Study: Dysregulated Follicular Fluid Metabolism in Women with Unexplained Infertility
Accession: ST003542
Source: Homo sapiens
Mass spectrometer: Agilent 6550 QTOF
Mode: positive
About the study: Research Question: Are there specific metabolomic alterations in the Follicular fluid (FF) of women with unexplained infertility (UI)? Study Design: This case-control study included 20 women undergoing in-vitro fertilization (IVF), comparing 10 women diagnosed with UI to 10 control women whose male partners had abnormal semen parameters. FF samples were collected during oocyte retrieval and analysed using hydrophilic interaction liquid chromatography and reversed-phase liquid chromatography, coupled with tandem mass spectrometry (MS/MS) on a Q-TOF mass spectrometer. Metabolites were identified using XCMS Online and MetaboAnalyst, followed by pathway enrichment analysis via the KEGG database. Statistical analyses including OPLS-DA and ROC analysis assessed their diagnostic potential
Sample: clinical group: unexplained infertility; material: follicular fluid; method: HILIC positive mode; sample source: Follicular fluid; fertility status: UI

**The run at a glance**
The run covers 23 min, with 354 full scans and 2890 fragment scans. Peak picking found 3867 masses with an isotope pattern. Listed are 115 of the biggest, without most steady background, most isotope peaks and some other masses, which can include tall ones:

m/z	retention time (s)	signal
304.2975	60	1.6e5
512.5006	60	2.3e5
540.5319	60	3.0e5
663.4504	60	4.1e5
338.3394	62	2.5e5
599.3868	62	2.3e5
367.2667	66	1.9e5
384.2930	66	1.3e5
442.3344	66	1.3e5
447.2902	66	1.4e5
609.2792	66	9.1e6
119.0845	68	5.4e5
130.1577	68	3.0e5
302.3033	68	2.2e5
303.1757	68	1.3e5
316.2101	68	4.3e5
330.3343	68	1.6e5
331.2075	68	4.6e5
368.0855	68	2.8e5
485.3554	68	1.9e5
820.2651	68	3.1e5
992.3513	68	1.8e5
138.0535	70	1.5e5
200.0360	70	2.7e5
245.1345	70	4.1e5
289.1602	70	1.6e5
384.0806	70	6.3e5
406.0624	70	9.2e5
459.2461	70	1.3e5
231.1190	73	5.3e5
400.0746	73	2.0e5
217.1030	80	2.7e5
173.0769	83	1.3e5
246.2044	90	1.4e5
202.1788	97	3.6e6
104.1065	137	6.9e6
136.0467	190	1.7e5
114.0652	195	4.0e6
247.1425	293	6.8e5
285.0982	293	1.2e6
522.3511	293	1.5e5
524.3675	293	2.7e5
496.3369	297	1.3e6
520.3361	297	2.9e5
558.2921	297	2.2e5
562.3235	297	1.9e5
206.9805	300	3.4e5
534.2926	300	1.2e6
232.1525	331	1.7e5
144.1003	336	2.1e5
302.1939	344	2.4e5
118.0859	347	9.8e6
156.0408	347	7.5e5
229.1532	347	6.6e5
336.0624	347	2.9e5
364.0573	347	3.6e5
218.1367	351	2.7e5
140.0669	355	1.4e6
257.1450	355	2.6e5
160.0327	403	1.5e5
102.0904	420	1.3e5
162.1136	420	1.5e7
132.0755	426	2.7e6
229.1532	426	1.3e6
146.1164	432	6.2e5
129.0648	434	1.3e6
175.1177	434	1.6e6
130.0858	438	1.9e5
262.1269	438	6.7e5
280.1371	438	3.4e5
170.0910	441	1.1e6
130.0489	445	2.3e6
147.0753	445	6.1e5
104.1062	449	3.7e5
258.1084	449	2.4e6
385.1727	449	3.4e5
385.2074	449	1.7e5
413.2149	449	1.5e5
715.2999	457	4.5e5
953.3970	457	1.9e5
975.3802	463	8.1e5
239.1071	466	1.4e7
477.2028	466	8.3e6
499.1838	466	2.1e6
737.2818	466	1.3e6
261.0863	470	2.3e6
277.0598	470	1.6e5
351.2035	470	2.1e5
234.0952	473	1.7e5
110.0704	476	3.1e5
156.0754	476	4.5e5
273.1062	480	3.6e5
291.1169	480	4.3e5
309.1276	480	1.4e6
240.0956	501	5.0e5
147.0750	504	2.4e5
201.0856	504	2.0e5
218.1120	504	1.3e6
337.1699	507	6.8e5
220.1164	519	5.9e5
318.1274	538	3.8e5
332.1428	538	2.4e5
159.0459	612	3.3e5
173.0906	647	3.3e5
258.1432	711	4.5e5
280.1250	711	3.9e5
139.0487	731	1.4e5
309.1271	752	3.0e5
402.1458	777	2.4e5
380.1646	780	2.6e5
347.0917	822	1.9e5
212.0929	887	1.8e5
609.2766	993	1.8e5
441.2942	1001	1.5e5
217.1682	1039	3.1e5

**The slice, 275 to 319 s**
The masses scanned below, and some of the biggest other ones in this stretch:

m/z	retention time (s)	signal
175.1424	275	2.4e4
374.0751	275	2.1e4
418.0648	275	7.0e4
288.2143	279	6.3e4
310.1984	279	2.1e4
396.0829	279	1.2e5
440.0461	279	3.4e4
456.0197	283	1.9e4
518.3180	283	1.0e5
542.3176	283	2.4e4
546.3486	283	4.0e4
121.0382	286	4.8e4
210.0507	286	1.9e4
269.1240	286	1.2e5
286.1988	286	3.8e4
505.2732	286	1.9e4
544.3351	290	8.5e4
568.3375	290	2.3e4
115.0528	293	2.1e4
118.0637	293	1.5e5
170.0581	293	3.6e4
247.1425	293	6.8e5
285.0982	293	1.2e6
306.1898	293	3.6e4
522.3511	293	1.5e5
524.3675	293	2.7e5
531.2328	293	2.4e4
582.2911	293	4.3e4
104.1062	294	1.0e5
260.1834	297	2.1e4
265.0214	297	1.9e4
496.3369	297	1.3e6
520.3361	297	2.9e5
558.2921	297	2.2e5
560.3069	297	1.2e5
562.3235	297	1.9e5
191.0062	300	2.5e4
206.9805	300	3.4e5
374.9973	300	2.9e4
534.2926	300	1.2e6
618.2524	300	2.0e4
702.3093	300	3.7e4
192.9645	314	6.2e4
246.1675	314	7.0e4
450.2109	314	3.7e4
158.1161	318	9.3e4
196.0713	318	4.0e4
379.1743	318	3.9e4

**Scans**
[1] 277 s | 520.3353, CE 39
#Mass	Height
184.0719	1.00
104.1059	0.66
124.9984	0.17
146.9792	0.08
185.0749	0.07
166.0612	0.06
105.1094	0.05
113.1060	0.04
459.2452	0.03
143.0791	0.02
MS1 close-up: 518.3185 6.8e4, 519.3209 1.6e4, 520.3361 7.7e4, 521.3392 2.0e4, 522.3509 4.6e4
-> C26H51NO7P+; most likely C26H50NO7P as [M+H]+. No structure assigned.
Peak formulas, by exact mass:
184.0719: C5H15NO4P+
166.0612: C5H13NO3P+
124.9984: C2H6O4P+
104.1059: C5H14NO+

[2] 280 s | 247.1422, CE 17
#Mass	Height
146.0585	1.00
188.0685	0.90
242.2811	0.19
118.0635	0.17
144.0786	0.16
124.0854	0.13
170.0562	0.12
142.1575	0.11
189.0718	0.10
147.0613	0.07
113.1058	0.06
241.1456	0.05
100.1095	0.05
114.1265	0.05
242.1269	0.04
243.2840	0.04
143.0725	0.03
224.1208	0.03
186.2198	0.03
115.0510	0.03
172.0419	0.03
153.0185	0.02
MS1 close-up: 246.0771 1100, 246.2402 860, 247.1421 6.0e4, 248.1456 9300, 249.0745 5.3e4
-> Ion formula C14H19N2O2+; adduct and structure open. Likely class: Carboxylic acids and derivatives. A better scan would help confirm this.
Peak formulas, by exact mass:
188.0685: C11H10NO2+
146.0585: C9H8NO+
144.0786: C10H10N+
118.0635: C8H8N+
113.1058: C6H13N2+

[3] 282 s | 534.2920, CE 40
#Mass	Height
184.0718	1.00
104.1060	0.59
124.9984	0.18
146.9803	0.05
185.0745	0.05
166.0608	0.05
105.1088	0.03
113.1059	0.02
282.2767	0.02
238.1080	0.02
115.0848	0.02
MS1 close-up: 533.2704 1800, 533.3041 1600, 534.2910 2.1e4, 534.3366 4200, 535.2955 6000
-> Tentatively the lipid LPC 16:0 (C24H50NO7P, [M+K]+).
Peak formulas, by exact mass:
104.1060: C5H14NO+

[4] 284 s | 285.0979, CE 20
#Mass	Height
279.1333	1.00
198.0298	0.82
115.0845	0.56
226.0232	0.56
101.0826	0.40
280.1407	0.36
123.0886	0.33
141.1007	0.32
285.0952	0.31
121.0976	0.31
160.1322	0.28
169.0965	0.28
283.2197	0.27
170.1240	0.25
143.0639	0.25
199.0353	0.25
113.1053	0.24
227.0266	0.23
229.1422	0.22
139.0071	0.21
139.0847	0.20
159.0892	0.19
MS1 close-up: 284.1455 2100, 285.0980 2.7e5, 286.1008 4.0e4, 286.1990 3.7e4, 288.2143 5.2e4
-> Comes out with scan 2, and the two masses fit one molecule, C14H18N2O2, as [M+H]+ there and [M+K]+ here. The ion is then C14H18KN2O2+.

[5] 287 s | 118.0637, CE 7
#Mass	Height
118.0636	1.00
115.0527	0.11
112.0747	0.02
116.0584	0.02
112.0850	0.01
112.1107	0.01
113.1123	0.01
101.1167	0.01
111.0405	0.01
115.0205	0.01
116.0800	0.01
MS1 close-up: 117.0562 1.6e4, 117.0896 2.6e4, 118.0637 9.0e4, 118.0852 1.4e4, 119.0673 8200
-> Elutes with scan 2, which has this ion among its fragments, so it may be a piece formed before the scan. Without that clue: Tentative composition C8H8N+. Possibly formed in the source.

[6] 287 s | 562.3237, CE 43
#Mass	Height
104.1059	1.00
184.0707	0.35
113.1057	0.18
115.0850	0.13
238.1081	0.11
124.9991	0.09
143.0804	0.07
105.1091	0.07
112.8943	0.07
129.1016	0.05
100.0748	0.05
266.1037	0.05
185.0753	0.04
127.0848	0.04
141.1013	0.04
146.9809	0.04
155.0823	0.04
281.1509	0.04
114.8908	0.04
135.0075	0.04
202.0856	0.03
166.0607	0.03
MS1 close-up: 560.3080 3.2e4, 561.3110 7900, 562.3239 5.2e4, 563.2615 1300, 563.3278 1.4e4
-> Tentatively the lipid LPC 18:0 (C26H54NO7P, [M+K]+). This ion alone may not settle the call.
Peak formulas, by exact mass:
184.0707: C5H15NO4P+
104.1059: C5H14NO+
100.0748: C5H10NO+

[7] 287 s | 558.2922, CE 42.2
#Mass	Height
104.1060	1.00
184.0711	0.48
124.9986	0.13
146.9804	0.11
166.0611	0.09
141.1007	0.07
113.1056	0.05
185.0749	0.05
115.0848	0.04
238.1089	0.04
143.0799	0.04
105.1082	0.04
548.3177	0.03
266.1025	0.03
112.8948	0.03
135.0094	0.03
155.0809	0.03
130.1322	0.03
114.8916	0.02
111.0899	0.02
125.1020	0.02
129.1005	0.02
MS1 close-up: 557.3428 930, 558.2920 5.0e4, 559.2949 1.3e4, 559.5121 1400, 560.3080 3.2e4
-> Appears at about the same time as scan 1, and together they fit one molecule, C26H50NO7P, as [M+H]+ there and [M+K]+ here. That would make the ion C26H50KNO7P+.
Peak formulas, by exact mass:
104.1060: C5H14NO+

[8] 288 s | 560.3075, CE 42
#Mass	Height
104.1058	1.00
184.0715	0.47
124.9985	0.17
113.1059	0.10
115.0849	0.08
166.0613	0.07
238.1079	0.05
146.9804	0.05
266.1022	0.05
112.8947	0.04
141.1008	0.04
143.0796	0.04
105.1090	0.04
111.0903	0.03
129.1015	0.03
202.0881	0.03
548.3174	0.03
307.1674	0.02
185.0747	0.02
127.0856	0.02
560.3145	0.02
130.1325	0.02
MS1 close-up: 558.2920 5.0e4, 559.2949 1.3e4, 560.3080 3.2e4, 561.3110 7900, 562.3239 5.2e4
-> Likely the lipid LPC 18:1 (C26H52NO7P, [M+K]+). This ion alone may not settle the call.
Peak formulas, by exact mass:
104.1058: C5H14NO+

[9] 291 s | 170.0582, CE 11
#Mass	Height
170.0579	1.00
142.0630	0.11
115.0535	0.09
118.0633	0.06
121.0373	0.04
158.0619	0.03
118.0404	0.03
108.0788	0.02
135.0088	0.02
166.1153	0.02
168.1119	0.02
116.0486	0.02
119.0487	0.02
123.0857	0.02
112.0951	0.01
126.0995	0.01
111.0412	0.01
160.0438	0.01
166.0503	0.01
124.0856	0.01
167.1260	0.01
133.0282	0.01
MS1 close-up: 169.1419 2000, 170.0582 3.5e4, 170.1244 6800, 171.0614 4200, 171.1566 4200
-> Tentative composition C11H8NO+.

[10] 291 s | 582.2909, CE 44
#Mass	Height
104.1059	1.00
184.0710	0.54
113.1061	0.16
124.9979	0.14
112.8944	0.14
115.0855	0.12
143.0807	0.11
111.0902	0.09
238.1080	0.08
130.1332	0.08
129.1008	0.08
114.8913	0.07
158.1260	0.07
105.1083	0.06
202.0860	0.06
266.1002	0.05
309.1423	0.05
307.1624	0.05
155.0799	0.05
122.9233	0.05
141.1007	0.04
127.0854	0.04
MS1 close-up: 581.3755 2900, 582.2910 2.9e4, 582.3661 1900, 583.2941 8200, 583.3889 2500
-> Likely the lipid LPC 20:4 (C28H50NO7P, [M+K]+). This ion alone may not settle the call.
Peak formulas, by exact mass:
104.1059: C5H14NO+

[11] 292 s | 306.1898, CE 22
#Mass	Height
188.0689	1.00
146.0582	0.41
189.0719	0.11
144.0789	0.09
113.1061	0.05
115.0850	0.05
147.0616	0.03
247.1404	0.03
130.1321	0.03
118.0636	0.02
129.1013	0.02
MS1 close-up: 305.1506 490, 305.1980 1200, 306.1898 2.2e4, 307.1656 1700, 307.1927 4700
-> By mass alone: 113.1061 C6H13N2+. Candidate ion formulas, none certain: C15H24N5O2+, score 0.23.

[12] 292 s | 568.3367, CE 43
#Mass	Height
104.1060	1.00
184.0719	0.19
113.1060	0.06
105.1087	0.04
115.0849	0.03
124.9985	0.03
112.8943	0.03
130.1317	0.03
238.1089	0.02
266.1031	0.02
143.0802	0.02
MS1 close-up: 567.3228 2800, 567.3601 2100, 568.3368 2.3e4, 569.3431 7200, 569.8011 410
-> C30H51NO7P+; most likely C30H50NO7P as [M+H]+. No structure assigned.
Peak formulas, by exact mass:
184.0719: C5H15NO4P+
104.1060: C5H14NO+

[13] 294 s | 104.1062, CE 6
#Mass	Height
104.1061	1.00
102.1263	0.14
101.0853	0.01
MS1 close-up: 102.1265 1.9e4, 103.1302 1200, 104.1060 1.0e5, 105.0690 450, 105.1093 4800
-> Tentative composition C5H14NO+. Possibly formed in the source.

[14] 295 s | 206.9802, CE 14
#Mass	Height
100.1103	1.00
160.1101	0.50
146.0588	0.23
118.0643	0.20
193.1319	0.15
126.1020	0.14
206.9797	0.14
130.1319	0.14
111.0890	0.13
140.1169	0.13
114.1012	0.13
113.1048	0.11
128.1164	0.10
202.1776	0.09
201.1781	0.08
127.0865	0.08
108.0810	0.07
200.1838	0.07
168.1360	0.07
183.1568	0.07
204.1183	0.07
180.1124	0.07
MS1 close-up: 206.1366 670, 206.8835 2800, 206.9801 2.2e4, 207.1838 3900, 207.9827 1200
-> Not annotated.

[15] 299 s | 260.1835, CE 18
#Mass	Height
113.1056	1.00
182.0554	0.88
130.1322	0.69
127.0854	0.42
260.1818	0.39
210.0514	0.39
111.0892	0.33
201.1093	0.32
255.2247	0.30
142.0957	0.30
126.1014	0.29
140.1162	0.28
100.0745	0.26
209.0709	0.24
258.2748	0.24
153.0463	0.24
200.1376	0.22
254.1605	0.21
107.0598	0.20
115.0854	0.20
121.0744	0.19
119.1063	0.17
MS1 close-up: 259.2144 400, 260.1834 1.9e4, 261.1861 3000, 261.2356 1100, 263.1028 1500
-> Losses from the precursor: C3H9N to 201.1093. By mass alone: 140.1162 C7H14N3+, 130.1322 C6H16N3+, 126.1014 C6H12N3+, 121.0744 C7H9N2+, 119.1063 C6H15O2+, 113.1056 C6H13N2+, 107.0598 C6H7N2+.

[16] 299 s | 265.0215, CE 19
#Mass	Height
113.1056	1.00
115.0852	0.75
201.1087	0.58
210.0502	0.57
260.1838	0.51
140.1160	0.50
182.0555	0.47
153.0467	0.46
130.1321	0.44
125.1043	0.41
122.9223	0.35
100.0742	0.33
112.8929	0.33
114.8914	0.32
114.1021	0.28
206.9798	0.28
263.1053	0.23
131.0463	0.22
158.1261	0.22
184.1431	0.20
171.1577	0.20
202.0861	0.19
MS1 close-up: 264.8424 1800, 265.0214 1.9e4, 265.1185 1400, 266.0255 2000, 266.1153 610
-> Not annotated.

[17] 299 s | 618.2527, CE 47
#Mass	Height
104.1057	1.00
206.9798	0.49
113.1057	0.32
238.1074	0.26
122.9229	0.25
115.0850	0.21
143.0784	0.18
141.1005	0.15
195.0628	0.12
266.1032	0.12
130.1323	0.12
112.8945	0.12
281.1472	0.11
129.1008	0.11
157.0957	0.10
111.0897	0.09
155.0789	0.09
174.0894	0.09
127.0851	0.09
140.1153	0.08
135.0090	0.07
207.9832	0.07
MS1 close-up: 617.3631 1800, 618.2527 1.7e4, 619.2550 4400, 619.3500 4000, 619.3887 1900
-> By mass alone: 130.1323 C6H16N3+, 115.0850 C5H11N2O+, 113.1057 C6H13N2+, 104.1057 C5H14NO+.

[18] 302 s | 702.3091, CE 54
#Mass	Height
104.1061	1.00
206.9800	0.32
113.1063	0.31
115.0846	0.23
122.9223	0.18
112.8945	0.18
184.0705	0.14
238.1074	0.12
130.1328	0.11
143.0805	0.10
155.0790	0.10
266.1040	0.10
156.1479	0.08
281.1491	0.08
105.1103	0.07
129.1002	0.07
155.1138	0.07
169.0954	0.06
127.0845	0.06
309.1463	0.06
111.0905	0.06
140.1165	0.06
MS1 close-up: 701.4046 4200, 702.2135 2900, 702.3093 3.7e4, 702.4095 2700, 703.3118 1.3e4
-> By mass alone: 156.1479 C8H18N3+, 143.0805 C6H11N2O2+, 140.1165 C7H14N3+, 130.1328 C6H16N3+, 113.1063 C6H13N2+, 111.0905 C6H11N2+, 104.1061 C5H14NO+.

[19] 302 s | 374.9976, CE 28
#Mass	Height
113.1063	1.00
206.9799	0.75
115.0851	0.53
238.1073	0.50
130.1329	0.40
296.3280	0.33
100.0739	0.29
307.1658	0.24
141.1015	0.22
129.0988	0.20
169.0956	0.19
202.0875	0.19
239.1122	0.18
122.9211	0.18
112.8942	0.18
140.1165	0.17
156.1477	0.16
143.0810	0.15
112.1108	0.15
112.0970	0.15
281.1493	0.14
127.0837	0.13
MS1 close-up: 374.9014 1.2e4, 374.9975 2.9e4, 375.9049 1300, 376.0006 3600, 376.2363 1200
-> Tentative composition C15H10F2KN2O3S+. This ion alone may not settle the call. Some main peaks are unassigned, so the spectrum may be mixed.

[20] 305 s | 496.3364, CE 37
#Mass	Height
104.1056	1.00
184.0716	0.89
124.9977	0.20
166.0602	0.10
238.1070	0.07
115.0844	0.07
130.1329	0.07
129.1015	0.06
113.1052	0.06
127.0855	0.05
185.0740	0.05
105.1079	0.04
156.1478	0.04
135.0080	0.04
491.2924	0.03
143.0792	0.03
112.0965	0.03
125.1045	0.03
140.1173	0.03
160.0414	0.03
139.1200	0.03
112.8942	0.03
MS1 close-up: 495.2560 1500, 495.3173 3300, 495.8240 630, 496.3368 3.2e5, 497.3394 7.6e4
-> This mass peaks at the same time as that of scan 3, and the two masses fit one molecule, C24H50NO7P, as [M+K]+ there and [M+H]+ here. Fragments are those of a lysophosphatidylcholine. Mass fits LPC 16:0, C24H50NO7P, as [M+H]+.
Peak formulas, by exact mass:
184.0716: C5H15NO4P+
104.1056: C5H14NO+

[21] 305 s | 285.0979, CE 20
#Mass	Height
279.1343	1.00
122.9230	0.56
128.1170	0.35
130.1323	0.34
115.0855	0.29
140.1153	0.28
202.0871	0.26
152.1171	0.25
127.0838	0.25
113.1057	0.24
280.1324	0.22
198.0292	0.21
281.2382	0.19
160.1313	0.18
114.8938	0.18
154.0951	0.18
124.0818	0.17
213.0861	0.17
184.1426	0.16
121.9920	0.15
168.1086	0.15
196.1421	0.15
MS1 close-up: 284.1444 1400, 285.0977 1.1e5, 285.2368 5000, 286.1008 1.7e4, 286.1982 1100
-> This mass peaks at the same time as that of scan 2, and together they fit one molecule, C14H18N2O2, as [M+H]+ there and [M+K]+ here. So this ion is probably C14H18KN2O2+.

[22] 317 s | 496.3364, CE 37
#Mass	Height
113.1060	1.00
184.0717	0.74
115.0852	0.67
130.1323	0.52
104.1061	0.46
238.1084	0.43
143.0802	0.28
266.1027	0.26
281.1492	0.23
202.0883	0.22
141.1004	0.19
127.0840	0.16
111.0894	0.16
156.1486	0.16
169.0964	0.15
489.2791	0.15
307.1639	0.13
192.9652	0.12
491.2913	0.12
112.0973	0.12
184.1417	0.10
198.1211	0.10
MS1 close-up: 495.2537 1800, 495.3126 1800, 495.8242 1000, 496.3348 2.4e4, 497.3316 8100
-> This mass peaks at the same time as that of scan 3, and the two masses fit one molecule, C24H50NO7P, as [M+K]+ there and [M+H]+ here. Level 3: LPC 16:0 | C24H50NO7P | [M+H]+. The spectrum gives chain length, not branching or attachment site.
Peak formulas, by exact mass:
307.1639: C14H28O5P+
281.1492: C12H26O5P+
184.0717: C5H15NO4P+
104.1061: C5H14NO+

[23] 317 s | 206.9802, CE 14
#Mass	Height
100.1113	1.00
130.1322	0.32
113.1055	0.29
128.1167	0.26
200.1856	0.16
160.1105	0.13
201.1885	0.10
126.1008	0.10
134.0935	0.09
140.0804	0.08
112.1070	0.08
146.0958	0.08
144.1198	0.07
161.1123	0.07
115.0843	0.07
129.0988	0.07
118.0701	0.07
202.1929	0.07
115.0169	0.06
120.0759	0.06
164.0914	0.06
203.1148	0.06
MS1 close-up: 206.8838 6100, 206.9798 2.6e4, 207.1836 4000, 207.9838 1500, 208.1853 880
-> Unassigned.

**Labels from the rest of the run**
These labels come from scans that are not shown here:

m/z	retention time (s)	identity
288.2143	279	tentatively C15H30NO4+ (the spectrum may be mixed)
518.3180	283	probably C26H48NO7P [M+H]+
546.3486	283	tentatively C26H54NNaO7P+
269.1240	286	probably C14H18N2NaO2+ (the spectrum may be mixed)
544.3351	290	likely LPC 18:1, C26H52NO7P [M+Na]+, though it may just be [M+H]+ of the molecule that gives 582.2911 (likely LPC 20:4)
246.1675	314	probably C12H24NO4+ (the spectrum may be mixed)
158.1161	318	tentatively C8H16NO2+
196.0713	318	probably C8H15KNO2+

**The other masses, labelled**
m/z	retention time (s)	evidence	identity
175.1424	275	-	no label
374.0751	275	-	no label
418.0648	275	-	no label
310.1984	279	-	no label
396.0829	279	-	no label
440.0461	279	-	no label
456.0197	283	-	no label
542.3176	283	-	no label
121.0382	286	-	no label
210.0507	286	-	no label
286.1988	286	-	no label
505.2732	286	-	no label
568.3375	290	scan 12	probably C30H50NO7P [M+H]+
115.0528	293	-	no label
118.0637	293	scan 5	tentatively C8H8N+
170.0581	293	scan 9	tentatively C11H8NO+
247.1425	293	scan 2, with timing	probably [M+H]+ of the molecule that gives 285.0982 (tentatively C14H18N2O2)
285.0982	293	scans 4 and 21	tentatively C14H18KN2O2+ (the spectrum may be mixed), which with 247.1425 and 531.2328 fits [M+K]+ of C14H18N2O2
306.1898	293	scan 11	no label
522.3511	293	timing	probably [M+H]+ of the molecule that gives 560.3069 (likely LPC 18:1)
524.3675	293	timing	probably [M+H]+ of the molecule that gives 562.3235 (tentatively LPC 18:0)
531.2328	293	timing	probably [2M+K]+ of the molecule that gives 285.0982 (tentatively C14H18N2O2)
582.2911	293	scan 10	likely LPC 20:4, C28H50NO7P [M+K]+
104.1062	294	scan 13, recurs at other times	tentatively C5H14NO+ (perhaps background, or a peak's tail)
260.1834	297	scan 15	no label
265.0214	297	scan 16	no label
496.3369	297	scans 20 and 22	LPC 16:0, C24H50NO7P [M+H]+
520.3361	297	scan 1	probably C26H50NO7P [M+H]+
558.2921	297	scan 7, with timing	probably [M+K]+ of the molecule that gives 520.3361 (C26H50NO7P)
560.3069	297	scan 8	likely LPC 18:1, C26H52NO7P [M+K]+
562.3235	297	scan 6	tentatively LPC 18:0, C26H54NO7P [M+K]+
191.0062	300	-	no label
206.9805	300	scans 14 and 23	no label
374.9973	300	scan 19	tentatively C15H10F2KN2O3S+ (the spectrum may be mixed)
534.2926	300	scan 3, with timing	probably [M+K]+ of the molecule that gives 496.3369 (LPC 16:0)
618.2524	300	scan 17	no label
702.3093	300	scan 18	no label
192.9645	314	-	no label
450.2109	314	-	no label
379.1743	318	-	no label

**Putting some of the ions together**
- At 293 s, 3 masses probably come from one molecule, C14H18N2O2: 285.0982 [M+K]+, 247.1425 [M+H]+ and 531.2328 [2M+K]+.
- At 297 s, 2 masses probably come from one molecule, LPC 16:0 (C24H50NO7P): 496.3369 [M+H]+ and 534.2926 [M+K]+.
- At 297 s, 2 masses probably come from one molecule, likely LPC 18:1 (C26H52NO7P): 560.3069 [M+K]+ and 522.3511 [M+H]+.
- At 297 s, 2 masses probably come from one molecule, tentatively LPC 18:0 (C26H54NO7P): 562.3235 [M+K]+ and 524.3675 [M+H]+.
- At 297 s, 2 masses probably come from one molecule, C26H50NO7P: 520.3361 [M+H]+ and 558.2921 [M+K]+.